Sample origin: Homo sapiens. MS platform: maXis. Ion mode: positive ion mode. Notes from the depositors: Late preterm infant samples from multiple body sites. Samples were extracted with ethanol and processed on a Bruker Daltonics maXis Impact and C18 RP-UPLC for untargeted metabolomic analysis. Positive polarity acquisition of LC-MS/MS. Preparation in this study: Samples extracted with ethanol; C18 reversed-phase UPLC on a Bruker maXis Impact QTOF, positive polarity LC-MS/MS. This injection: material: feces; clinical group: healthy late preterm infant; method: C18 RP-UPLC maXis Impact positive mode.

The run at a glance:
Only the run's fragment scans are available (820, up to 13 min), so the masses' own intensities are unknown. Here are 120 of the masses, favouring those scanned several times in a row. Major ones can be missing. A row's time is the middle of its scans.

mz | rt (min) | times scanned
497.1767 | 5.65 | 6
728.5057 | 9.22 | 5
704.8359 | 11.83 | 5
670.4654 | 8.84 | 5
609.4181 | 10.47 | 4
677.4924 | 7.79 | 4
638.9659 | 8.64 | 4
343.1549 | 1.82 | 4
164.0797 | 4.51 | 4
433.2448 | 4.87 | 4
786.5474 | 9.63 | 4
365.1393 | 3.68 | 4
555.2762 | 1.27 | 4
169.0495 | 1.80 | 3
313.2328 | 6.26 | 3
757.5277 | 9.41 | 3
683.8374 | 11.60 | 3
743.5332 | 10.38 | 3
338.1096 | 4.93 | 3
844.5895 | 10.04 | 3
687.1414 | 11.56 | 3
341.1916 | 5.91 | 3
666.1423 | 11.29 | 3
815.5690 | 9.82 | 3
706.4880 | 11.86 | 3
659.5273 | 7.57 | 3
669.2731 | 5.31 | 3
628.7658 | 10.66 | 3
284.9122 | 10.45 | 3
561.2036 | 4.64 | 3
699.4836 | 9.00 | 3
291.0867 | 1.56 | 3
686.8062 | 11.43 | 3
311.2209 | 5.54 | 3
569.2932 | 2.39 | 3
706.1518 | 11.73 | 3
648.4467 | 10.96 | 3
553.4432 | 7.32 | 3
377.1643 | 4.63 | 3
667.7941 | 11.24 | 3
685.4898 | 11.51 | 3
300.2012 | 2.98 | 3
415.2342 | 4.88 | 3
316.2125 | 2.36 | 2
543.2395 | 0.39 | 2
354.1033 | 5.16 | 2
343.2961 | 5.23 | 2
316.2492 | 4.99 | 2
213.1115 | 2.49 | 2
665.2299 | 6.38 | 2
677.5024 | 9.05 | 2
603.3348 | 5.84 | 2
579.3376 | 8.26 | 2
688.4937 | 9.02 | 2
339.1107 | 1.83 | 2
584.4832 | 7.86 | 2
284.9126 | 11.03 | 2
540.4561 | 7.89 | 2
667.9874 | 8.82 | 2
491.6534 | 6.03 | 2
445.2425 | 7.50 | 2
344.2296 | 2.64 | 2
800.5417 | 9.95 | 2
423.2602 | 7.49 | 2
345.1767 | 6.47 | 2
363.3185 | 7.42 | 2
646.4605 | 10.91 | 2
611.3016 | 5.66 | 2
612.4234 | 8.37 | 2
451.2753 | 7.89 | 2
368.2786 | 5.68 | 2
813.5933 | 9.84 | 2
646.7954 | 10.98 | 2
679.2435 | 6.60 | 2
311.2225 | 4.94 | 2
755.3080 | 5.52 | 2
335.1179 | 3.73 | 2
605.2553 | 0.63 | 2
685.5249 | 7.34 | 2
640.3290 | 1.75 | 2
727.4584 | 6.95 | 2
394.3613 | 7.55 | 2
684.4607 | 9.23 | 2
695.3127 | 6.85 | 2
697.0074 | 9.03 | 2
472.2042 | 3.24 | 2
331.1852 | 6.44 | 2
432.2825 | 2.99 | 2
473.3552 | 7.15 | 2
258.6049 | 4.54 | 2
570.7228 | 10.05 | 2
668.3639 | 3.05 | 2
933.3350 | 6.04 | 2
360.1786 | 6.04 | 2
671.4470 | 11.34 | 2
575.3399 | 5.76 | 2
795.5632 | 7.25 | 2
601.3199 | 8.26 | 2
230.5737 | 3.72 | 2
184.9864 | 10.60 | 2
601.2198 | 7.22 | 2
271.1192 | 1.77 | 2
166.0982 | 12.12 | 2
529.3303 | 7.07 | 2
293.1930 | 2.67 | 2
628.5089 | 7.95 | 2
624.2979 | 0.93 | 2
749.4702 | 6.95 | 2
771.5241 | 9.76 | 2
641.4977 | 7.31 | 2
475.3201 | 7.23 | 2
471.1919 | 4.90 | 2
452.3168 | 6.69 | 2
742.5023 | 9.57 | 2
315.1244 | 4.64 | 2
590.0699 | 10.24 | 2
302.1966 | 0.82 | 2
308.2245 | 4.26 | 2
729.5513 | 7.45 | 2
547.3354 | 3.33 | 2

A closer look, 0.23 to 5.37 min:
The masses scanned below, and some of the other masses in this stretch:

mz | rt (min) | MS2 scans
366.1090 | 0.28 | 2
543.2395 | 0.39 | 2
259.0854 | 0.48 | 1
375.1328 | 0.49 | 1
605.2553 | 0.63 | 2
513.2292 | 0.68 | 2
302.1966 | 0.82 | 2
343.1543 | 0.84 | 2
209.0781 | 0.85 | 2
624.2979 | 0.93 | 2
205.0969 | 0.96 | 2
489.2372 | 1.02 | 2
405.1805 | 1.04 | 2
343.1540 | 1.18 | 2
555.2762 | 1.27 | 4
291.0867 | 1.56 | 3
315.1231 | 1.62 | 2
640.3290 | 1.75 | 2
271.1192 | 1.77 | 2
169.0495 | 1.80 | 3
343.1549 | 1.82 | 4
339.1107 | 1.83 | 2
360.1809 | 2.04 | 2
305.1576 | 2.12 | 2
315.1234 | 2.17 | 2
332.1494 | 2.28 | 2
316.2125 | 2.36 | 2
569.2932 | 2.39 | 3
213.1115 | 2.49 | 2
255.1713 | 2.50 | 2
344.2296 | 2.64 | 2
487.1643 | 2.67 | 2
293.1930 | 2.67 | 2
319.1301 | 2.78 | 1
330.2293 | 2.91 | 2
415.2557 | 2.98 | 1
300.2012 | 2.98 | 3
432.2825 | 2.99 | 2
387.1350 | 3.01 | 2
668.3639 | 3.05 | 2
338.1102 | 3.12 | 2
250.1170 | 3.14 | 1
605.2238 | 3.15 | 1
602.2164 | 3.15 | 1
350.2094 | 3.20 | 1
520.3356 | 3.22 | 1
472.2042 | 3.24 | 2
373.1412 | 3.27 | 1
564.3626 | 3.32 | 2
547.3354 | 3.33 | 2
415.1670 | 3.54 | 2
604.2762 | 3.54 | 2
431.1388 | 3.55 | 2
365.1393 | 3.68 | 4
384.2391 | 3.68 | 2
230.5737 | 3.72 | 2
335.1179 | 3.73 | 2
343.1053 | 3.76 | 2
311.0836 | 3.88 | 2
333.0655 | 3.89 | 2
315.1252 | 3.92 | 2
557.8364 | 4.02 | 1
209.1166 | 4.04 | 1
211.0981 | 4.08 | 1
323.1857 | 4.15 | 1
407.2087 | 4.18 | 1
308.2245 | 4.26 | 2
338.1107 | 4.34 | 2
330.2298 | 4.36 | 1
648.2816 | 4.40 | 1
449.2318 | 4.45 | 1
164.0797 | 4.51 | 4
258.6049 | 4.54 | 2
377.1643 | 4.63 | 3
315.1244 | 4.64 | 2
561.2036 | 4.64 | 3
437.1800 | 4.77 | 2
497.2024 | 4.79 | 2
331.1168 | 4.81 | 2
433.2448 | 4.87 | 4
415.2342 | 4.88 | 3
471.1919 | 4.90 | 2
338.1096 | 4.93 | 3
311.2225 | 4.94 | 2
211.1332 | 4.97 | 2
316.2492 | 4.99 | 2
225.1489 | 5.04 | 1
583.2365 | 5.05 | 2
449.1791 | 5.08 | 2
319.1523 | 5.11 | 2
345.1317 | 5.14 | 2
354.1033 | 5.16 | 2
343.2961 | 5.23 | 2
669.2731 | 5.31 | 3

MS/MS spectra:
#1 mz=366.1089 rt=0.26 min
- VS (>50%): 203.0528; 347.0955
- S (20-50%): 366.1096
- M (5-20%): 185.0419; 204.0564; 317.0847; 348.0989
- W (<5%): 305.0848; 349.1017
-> Tentative formulas, best first: C16H20N3O5S+ 0.11. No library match.

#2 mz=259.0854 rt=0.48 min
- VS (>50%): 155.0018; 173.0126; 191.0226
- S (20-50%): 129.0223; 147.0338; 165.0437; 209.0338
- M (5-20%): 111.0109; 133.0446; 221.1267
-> Mass differences fit C5H8 to 191.0226. Tentative formulas, best first: C9H15N4O3S+ 0.14. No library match.

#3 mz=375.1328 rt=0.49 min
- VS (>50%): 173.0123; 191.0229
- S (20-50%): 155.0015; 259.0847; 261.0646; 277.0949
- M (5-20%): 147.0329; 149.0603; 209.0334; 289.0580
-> Reads as metal adduct ion. (p = 0.55)

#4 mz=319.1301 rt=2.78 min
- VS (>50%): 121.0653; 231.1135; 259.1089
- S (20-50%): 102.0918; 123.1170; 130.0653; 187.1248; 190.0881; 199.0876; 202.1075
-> Mass differences fit C2H4O2 to 259.1089, C5H7NO3 to 190.0881. Tentative formulas, best first: C16H19N2O5+ 0.68. The first would be C16H18N2O5 as [M+H]+. If C16H19N2O5+: peaks explained: 259.1089 C14H15N2O3+, 231.1135 C13H15N2O2+, 199.0876 C12H11N2O+, 190.0881 C11H12NO2+, 187.1248 C12H15N2+, 130.0653 C9H8N+, 123.1170 C9H15+, 121.0653 C8H9O+, 102.0918 C5H12NO+. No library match.

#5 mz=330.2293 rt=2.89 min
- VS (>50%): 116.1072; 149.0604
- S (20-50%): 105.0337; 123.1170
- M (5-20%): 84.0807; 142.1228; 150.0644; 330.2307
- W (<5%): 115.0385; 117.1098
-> Tentative formulas, best first: C17H32NO5+ 0.55. The first would be C17H31NO5 as [M+H]+. If C17H32NO5+: peaks explained: 149.0604 C9H9O2+, 142.1228 C8H16NO+, 123.1170 C9H15+, 116.1072 C6H14NO+, 115.0385 C5H7O3+, 105.0337 C7H5O+, 84.0807 C5H10N+. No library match.

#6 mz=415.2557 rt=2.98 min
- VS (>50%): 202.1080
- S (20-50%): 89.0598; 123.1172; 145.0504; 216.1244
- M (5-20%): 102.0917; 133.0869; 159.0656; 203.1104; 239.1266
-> Ion formula probably C18H39O10+. Much of the strong signal is not assigned to this ion.

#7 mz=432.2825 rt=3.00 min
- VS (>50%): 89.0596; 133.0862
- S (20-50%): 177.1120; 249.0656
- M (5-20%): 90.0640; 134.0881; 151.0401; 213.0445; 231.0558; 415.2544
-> [M+NH4]+ of C18H38O10, probably Nonaethylene glycol, OCCOCCOCCOCCOCCOCCOCCOCCOCCO. (p = 0.85). Class: Organooxygen compounds.
Annotated peaks: 89.0596 C4H9O2+ (*CCOCCO); 133.0862 C6H13O3+ (*CCOCCOCCO); 151.0401 C8H7O3+; 177.1120 C8H17O4+ (*CCOCCOCCOCCO); 415.2544 C18H39O10+
Candidates for C18H38O10 [M+NH4]+, with the chance of each: 0.85 Nonaethylene glycol, OCCOCCOCCOCCOCCOCCOCCOCCOCCO; 0.15 not listed

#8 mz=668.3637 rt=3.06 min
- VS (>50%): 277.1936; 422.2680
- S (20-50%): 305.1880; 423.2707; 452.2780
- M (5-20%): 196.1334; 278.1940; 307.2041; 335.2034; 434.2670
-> Tentative formulas, best first: C34H54NO12+ 0.53; C41H50NO7+ 0.17; C34H55NO10P+ 0.13. If C34H54NO12+: peaks explained: 307.2041 C22H27O+, 305.1880 C22H25O+, 277.1936 C21H25+, 196.1334 C11H18NO2+. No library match.

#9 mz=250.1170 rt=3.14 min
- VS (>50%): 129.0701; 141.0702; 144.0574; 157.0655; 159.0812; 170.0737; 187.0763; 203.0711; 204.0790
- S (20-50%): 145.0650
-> Ion formula probably C14H17O4+. The selected precursor is its M+1 isotope peak. (p = 0.87)

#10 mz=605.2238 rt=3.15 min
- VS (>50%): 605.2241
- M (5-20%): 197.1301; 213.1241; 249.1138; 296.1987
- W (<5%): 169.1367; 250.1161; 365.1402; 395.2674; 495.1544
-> [M+Na]+ of C28H38O13; a weak lead is Lyoniresinol 9'-glucoside, COc1cc(C2c3c(cc(OC)c(O)c3OC)CC(CO)C2COC2OC(CO)C(O)C(O)C2O)cc(OC)c1O or something close to it. (p = 0.59).
Annotated peaks: 213.1241 C13H18NaO+; 249.1138 C14H17O4+; 495.1544 C23H27O12+; 605.2241 precursor

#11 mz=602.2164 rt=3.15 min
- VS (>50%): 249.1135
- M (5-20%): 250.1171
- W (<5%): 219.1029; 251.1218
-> Ion formula probably C29H33N5NaO8+. This ion alone may not settle the call. (p = 0.80)

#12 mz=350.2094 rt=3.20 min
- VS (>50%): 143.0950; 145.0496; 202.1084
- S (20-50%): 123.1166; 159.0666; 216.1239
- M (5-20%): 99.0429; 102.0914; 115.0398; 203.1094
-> [M+H]+ of C18H27N3O4; a weak lead is Ile-Ala-Phe, CCC(C)C(N)C(=O)NC(C)C(=O)NC(Cc1ccccc1)C(=O)O or something close to it. A better scan would help confirm this. (p = 0.55).
Annotated peaks: 99.0429 C5H7O2+; 102.0914 C5H12NO+; 115.0398 C5H7O3+; 123.1166 C9H15+; 145.0496 C6H9O4+; 159.0666 C7H11O4+; 202.1084 C9H16NO4+; 216.1239 C10H18NO4+

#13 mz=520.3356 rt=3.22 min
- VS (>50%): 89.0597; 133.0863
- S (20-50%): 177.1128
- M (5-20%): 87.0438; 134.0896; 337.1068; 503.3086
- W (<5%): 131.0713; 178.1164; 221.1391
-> [M+NH4]+ of C22H46O12, probably undecaethylene glycol, OCCOCCOCCOCCOCCOCCOCCOCCOCCOCCOCCO. (p = 0.84).
Annotated peaks: 87.0438 C4H7O2+; 89.0597 C4H9O2+ (*CCOCCO); 133.0863 C6H13O3+ (*CCOCCOCCO); 177.1128 C8H17O4+ (*CCOCCOCCOCCO); 221.1391 C10H21O5+ (*CCOCCOCCOCCOCCO); 503.3086 C22H47O12+
Candidates for C22H46O12 [M+NH4]+, with the chance of each: 0.84 undecaethylene glycol, OCCOCCOCCOCCOCCOCCOCCOCCOCCOCCOCCO; 0.16 not listed

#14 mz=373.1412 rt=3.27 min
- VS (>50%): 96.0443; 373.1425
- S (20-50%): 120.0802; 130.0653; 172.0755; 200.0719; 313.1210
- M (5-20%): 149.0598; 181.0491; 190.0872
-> Mass differences fit C2H4O2 to 313.1210. Tentative formulas, best first: C19H21N2O6+ 0.33. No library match.

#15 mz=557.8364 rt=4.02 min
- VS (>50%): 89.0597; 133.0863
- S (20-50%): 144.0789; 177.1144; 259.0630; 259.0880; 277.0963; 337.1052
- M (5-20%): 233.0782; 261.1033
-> Fragments with one fitting formula: 89.0597 C4H9O2+. No formula scored well. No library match.

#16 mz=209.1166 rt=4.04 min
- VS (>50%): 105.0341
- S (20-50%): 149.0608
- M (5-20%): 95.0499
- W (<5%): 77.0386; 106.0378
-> Likely formula C12H16O3 ([M+H]+, ion C12H17O3+). (p = 0.92). Class: Benzene and substituted derivatives. A better scan would help confirm this.
Annotated peaks: 95.0499 C6H7O+; 105.0341 C7H5O+; 149.0608 C9H9O2+
Candidates for C12H16O3 [M+H]+, with the chance of each: 0.30 2-propoxyethyl benzoate, CCCOCCOC(=O)c1ccccc1; 0.08 2-propan-2-yloxyethyl benzoate, CC(C)OCCOC(=O)c1ccccc1; 0.62 not listed

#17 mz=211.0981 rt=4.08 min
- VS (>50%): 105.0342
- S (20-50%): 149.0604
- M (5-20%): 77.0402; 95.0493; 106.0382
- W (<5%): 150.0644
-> [M+H]+ of C11H14O4, probably 2-(2-Hydroxyethoxy)ethyl benzoate, O=C(OCCOCCO)c1ccccc1. (p = 0.75). Class: Benzene and substituted derivatives.
Annotated peaks: 77.0402 C6H5+ phenyl; 95.0493 C6H7O+; 105.0342 C7H5O+ benzoyl; 149.0604 C9H9O2+ (*CCOC(=O)c1ccccc1)
Candidates for C11H14O4 [M+H]+, with the chance of each: 0.75 2-(2-Hydroxyethoxy)ethyl benzoate, O=C(OCCOCCO)c1ccccc1; 0.25 not listed

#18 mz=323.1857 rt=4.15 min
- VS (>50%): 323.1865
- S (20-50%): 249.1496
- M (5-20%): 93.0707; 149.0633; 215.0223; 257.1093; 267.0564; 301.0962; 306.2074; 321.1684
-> Ion formula probably C18H27O5+. A better scan would help confirm this.

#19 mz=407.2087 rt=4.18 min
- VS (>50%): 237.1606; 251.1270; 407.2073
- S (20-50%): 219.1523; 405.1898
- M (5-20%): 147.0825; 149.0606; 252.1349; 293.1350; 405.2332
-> Ion formula probably C22H31O7+. A better scan would help confirm this.

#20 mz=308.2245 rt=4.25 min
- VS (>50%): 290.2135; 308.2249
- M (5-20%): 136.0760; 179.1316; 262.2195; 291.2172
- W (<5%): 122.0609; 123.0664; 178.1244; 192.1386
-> Likely formula C18H29NO3 ([M+H]+, ion C18H30NO3+). A better scan would help confirm this. (p = 0.89).
Annotated peaks: 122.0609 C7H8NO+; 136.0760 C8H10NO+; 178.1244 C11H16NO+; 192.1386 C12H18NO+; 290.2135 C18H28NO2+; 308.2249 precursor

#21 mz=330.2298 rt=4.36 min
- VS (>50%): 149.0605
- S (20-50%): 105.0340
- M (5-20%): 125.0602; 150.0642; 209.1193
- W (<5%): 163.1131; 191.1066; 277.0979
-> Likely formula C17H28O5 ([M+NH4]+, ion C17H32NO5+). A better scan would help confirm this. (p = 0.75).
Annotated peaks: 105.0340 C7H5O+; 125.0602 C7H9O2+; 149.0605 C9H9O2+; 163.1131 C11H15O+

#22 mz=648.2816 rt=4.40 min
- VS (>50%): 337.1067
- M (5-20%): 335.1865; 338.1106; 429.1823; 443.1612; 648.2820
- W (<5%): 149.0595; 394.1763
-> Tentative formulas, best first: C36H42NO10+ 0.12. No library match.

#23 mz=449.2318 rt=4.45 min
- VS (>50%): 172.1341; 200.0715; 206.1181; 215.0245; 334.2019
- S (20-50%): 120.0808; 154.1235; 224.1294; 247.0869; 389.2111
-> Mass differences fit C2H4O2 to 389.2111. Tentative formulas, best first: C20H37N2O7S+ 0.32. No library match.

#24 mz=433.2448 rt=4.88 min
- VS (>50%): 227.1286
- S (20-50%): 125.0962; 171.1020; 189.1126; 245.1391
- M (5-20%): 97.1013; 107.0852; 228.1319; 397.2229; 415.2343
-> Likely magnesium adduct ion: MgC18H39N3O5S+. (p = 0.54)

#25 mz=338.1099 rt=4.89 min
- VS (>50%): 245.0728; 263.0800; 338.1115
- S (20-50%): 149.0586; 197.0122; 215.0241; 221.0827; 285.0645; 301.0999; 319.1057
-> Ion formula probably C18H18NaO5+. The selected precursor is its M+1 isotope peak.

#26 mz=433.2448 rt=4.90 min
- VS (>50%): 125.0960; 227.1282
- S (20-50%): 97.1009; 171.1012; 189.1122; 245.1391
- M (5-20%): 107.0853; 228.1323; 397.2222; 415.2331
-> Likely magnesium adduct ion: MgC18H39N3O5S+. (p = 0.54)

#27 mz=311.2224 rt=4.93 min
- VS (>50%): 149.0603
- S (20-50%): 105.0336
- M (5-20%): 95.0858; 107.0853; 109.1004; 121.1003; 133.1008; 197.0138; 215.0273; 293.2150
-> Ion formula probably C18H31O4+. (p = 0.82).
Annotated peaks: 95.0858 C7H11+; 105.0336 C7H5O+; 107.0853 C8H11+; 109.1004 C8H13+; 121.1003 C9H13+; 133.1008 C10H13+; 149.0603 C9H9O2+

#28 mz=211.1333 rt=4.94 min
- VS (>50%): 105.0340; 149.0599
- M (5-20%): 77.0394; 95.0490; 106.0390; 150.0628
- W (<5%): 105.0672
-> Likely formula C12H18O3 ([M+H]+, ion C12H19O3+). (p = 0.85).
Annotated peaks: 77.0394 C6H5+; 95.0490 C6H7O+; 105.0340 C7H5O+; 149.0599 C9H9O2+

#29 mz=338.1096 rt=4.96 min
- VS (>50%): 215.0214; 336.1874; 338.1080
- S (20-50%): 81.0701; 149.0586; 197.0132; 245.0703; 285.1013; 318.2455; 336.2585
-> Ion formula probably C18H18NaO5+. The selected precursor is its M+1 isotope peak.

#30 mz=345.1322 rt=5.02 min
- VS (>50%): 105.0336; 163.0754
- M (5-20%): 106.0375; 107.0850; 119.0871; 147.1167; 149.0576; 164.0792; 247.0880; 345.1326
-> No formula scored well. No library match.

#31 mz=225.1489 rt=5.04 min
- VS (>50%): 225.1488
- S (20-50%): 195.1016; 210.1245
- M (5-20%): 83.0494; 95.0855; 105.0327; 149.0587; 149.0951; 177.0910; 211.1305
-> Likely formula C13H20O3 ([M+H]+, ion C13H21O3+). A better scan would help confirm this. (p = 0.91).
Annotated peaks: 83.0494 C5H7O+; 95.0855 C7H11+; 105.0327 C7H5O+; 149.0951 C10H13O+; 177.0910 C11H13O2+; 195.1016 C11H15O3+; 225.1488 precursor

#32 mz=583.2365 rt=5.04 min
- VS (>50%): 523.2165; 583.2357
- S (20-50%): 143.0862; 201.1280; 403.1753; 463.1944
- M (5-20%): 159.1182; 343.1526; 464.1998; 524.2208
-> Ion formula probably C26H40NaO13+. (p = 0.58).
Annotated peaks: 143.0862 C11H11+; 159.1182 C12H15+; 201.1280 C14H17O+; 343.1526 C18H24NaO5+; 403.1753 C20H28NaO7+; 583.2357 precursor

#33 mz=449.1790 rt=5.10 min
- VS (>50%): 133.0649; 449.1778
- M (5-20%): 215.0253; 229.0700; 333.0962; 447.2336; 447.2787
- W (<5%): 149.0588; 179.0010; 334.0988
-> Ion formula probably C21H30NaO9+. A better scan would help confirm this. (p = 0.72).
Annotated peaks: 133.0649 C9H9O+; 333.0962 C15H18NaO7+; 449.1778 precursor

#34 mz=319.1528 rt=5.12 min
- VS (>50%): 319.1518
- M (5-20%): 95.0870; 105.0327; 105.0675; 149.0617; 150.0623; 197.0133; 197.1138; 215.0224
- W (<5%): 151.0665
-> Likely formula C16H24O5 ([M+Na]+, ion C16H24NaO5+).

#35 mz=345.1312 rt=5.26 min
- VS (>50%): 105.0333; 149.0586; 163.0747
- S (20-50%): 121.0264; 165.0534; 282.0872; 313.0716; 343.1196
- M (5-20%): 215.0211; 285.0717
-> Ion formula probably C19H21O6+. A better scan would help confirm this. (p = 0.73).
Annotated peaks: 105.0333 C7H5O+; 121.0264 C7H5O2+; 149.0586 C9H9O2+; 163.0747 C10H11O2+; 165.0534 C9H9O3+

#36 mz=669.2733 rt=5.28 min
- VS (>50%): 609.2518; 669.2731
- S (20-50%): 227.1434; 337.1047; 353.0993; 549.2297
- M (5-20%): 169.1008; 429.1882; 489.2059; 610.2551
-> Ion formula probably C30H46NaO15+. (p = 0.69).
Annotated peaks: 169.1008 C13H13+; 227.1434 C16H19O+; 429.1882 C22H30NaO7+; 489.2059 C24H34NaO9+; 609.2518 C28H42NaO13+; 669.2731 precursor

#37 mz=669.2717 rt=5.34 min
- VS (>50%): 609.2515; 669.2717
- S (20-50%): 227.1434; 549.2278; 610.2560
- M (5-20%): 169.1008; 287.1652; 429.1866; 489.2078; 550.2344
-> Likely formula C30H46O15 ([M+Na]+, ion C30H46NaO15+). A better scan would help confirm this. (p = 0.71).
Annotated peaks: 169.1008 C13H13+; 227.1434 C16H19O+; 287.1652 C18H23O3+; 429.1866 C22H30NaO7+; 489.2078 C24H34NaO9+; 609.2515 C28H42NaO13+; 669.2717 precursor

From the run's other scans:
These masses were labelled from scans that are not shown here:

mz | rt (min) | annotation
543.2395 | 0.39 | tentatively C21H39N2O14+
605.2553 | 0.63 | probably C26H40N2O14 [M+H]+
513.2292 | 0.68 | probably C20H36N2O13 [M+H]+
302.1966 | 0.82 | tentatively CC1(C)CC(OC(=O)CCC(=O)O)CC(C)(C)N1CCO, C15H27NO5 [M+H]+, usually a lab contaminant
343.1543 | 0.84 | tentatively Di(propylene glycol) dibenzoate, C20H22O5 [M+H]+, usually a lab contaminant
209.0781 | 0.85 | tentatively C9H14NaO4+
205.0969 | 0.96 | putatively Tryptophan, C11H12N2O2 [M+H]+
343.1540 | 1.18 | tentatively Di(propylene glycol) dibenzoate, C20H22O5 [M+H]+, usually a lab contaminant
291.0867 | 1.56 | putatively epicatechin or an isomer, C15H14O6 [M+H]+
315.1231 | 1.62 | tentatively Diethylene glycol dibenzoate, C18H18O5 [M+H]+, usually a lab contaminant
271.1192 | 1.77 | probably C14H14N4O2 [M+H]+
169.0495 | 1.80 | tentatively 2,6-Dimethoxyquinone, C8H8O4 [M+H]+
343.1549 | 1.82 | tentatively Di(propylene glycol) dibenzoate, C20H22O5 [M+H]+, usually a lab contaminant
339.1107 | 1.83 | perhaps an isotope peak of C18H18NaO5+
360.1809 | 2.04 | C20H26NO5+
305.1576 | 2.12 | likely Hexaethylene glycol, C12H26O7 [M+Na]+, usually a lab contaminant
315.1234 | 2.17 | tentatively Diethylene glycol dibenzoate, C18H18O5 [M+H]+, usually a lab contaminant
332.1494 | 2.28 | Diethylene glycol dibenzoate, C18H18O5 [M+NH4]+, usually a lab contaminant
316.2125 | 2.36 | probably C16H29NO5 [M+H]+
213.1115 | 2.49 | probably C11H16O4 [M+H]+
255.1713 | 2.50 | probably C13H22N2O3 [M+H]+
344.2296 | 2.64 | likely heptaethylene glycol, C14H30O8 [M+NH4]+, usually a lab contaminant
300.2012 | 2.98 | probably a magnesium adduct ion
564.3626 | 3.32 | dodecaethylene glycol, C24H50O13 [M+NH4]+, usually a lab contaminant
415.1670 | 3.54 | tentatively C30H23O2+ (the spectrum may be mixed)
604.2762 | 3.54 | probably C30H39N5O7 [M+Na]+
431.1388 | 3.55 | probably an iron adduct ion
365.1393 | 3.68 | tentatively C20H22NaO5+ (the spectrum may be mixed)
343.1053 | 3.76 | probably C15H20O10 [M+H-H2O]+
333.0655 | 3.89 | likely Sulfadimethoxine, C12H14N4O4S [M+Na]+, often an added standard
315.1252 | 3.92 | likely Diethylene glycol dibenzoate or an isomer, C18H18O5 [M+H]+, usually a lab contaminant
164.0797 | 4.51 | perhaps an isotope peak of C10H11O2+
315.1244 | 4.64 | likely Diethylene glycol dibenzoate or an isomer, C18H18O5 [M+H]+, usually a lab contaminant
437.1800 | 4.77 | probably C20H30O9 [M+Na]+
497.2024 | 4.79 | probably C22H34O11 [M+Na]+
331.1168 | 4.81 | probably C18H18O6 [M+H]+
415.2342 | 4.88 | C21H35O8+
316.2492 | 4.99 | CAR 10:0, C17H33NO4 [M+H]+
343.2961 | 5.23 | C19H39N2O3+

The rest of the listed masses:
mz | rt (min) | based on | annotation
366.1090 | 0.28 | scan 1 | unknown
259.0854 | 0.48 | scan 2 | unknown
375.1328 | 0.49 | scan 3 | probably a metal adduct ion
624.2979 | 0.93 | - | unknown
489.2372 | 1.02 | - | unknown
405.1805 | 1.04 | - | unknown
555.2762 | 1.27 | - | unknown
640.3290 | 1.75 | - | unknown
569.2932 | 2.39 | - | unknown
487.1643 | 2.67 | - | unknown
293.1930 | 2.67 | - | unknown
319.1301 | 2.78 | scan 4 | unknown
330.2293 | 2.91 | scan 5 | unknown
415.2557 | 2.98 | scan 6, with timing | probably [M+H]+ of the molecule that gives 432.2825 (likely Nonaethylene glycol), usually a lab contaminant
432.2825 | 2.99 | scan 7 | likely Nonaethylene glycol, C18H38O10 [M+NH4]+, usually a lab contaminant
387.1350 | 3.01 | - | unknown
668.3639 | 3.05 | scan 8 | unknown
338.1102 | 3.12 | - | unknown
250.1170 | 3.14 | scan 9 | perhaps an isotope peak of C14H17O4+
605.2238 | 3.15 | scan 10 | tentatively Lyoniresinol 9'-glucoside or an isomer, C28H38O13 [M+Na]+
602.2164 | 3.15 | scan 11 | tentatively C29H33N5NaO8+
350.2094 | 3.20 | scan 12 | tentatively Ile-Ala-Phe or an isomer, C18H27N3O4 [M+H]+
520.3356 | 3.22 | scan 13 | likely undecaethylene glycol, C22H46O12 [M+NH4]+, usually a lab contaminant
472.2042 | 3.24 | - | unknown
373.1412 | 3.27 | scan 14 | unknown
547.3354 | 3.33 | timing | probably [M+H]+ of the molecule that gives 564.3626 (dodecaethylene glycol), usually a lab contaminant
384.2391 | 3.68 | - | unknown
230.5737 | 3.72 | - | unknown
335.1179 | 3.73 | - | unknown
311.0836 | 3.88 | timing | probably [M+H]+ of the molecule that gives 333.0655 (likely Sulfadimethoxine), often an added standard
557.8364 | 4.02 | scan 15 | unknown
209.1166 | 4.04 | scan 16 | probably C12H16O3 [M+H]+
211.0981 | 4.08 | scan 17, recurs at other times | likely 2-(2-Hydroxyethoxy)ethyl benzoate, C11H14O4 [M+H]+, usually a lab contaminant (perhaps background, or a peak's tail)
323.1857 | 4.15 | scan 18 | tentatively C18H27O5+
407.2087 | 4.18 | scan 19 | tentatively C22H31O7+
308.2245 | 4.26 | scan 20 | probably C18H29NO3 [M+H]+
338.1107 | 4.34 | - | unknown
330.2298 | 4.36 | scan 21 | probably C17H28O5 [M+NH4]+
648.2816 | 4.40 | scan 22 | unknown
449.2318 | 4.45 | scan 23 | unknown
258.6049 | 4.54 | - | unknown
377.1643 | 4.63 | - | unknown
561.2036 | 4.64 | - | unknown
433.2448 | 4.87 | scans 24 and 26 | probably a magnesium adduct ion
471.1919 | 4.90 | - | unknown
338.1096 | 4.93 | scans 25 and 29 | perhaps an isotope peak of C18H18NaO5+
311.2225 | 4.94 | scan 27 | tentatively C18H31O4+
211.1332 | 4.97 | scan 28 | probably C12H18O3 [M+H]+
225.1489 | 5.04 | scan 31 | probably C13H20O3 [M+H]+
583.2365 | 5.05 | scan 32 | tentatively C26H40NaO13+
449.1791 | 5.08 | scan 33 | tentatively C21H30NaO9+
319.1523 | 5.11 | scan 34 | probably C16H24O5 [M+Na]+
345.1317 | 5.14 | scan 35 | tentatively C19H21O6+
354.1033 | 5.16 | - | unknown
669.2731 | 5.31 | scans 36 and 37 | probably C30H46O15 [M+Na]+

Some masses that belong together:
- At 2.99 min, 2 masses probably come from one molecule, likely Nonaethylene glycol (C18H38O10), usually a lab contaminant: 432.2825 [M+NH4]+ and 415.2557 [M+H]+.
- At 3.32 min, 2 masses probably come from one molecule, dodecaethylene glycol (C24H50O13), usually a lab contaminant: 564.3626 [M+NH4]+ and 547.3354 [M+H]+.
- At 3.89 min, 2 masses probably come from one molecule, likely Sulfadimethoxine (C12H14N4O4S), often an added standard: 333.0655 [M+Na]+ and 311.0836 [M+H]+.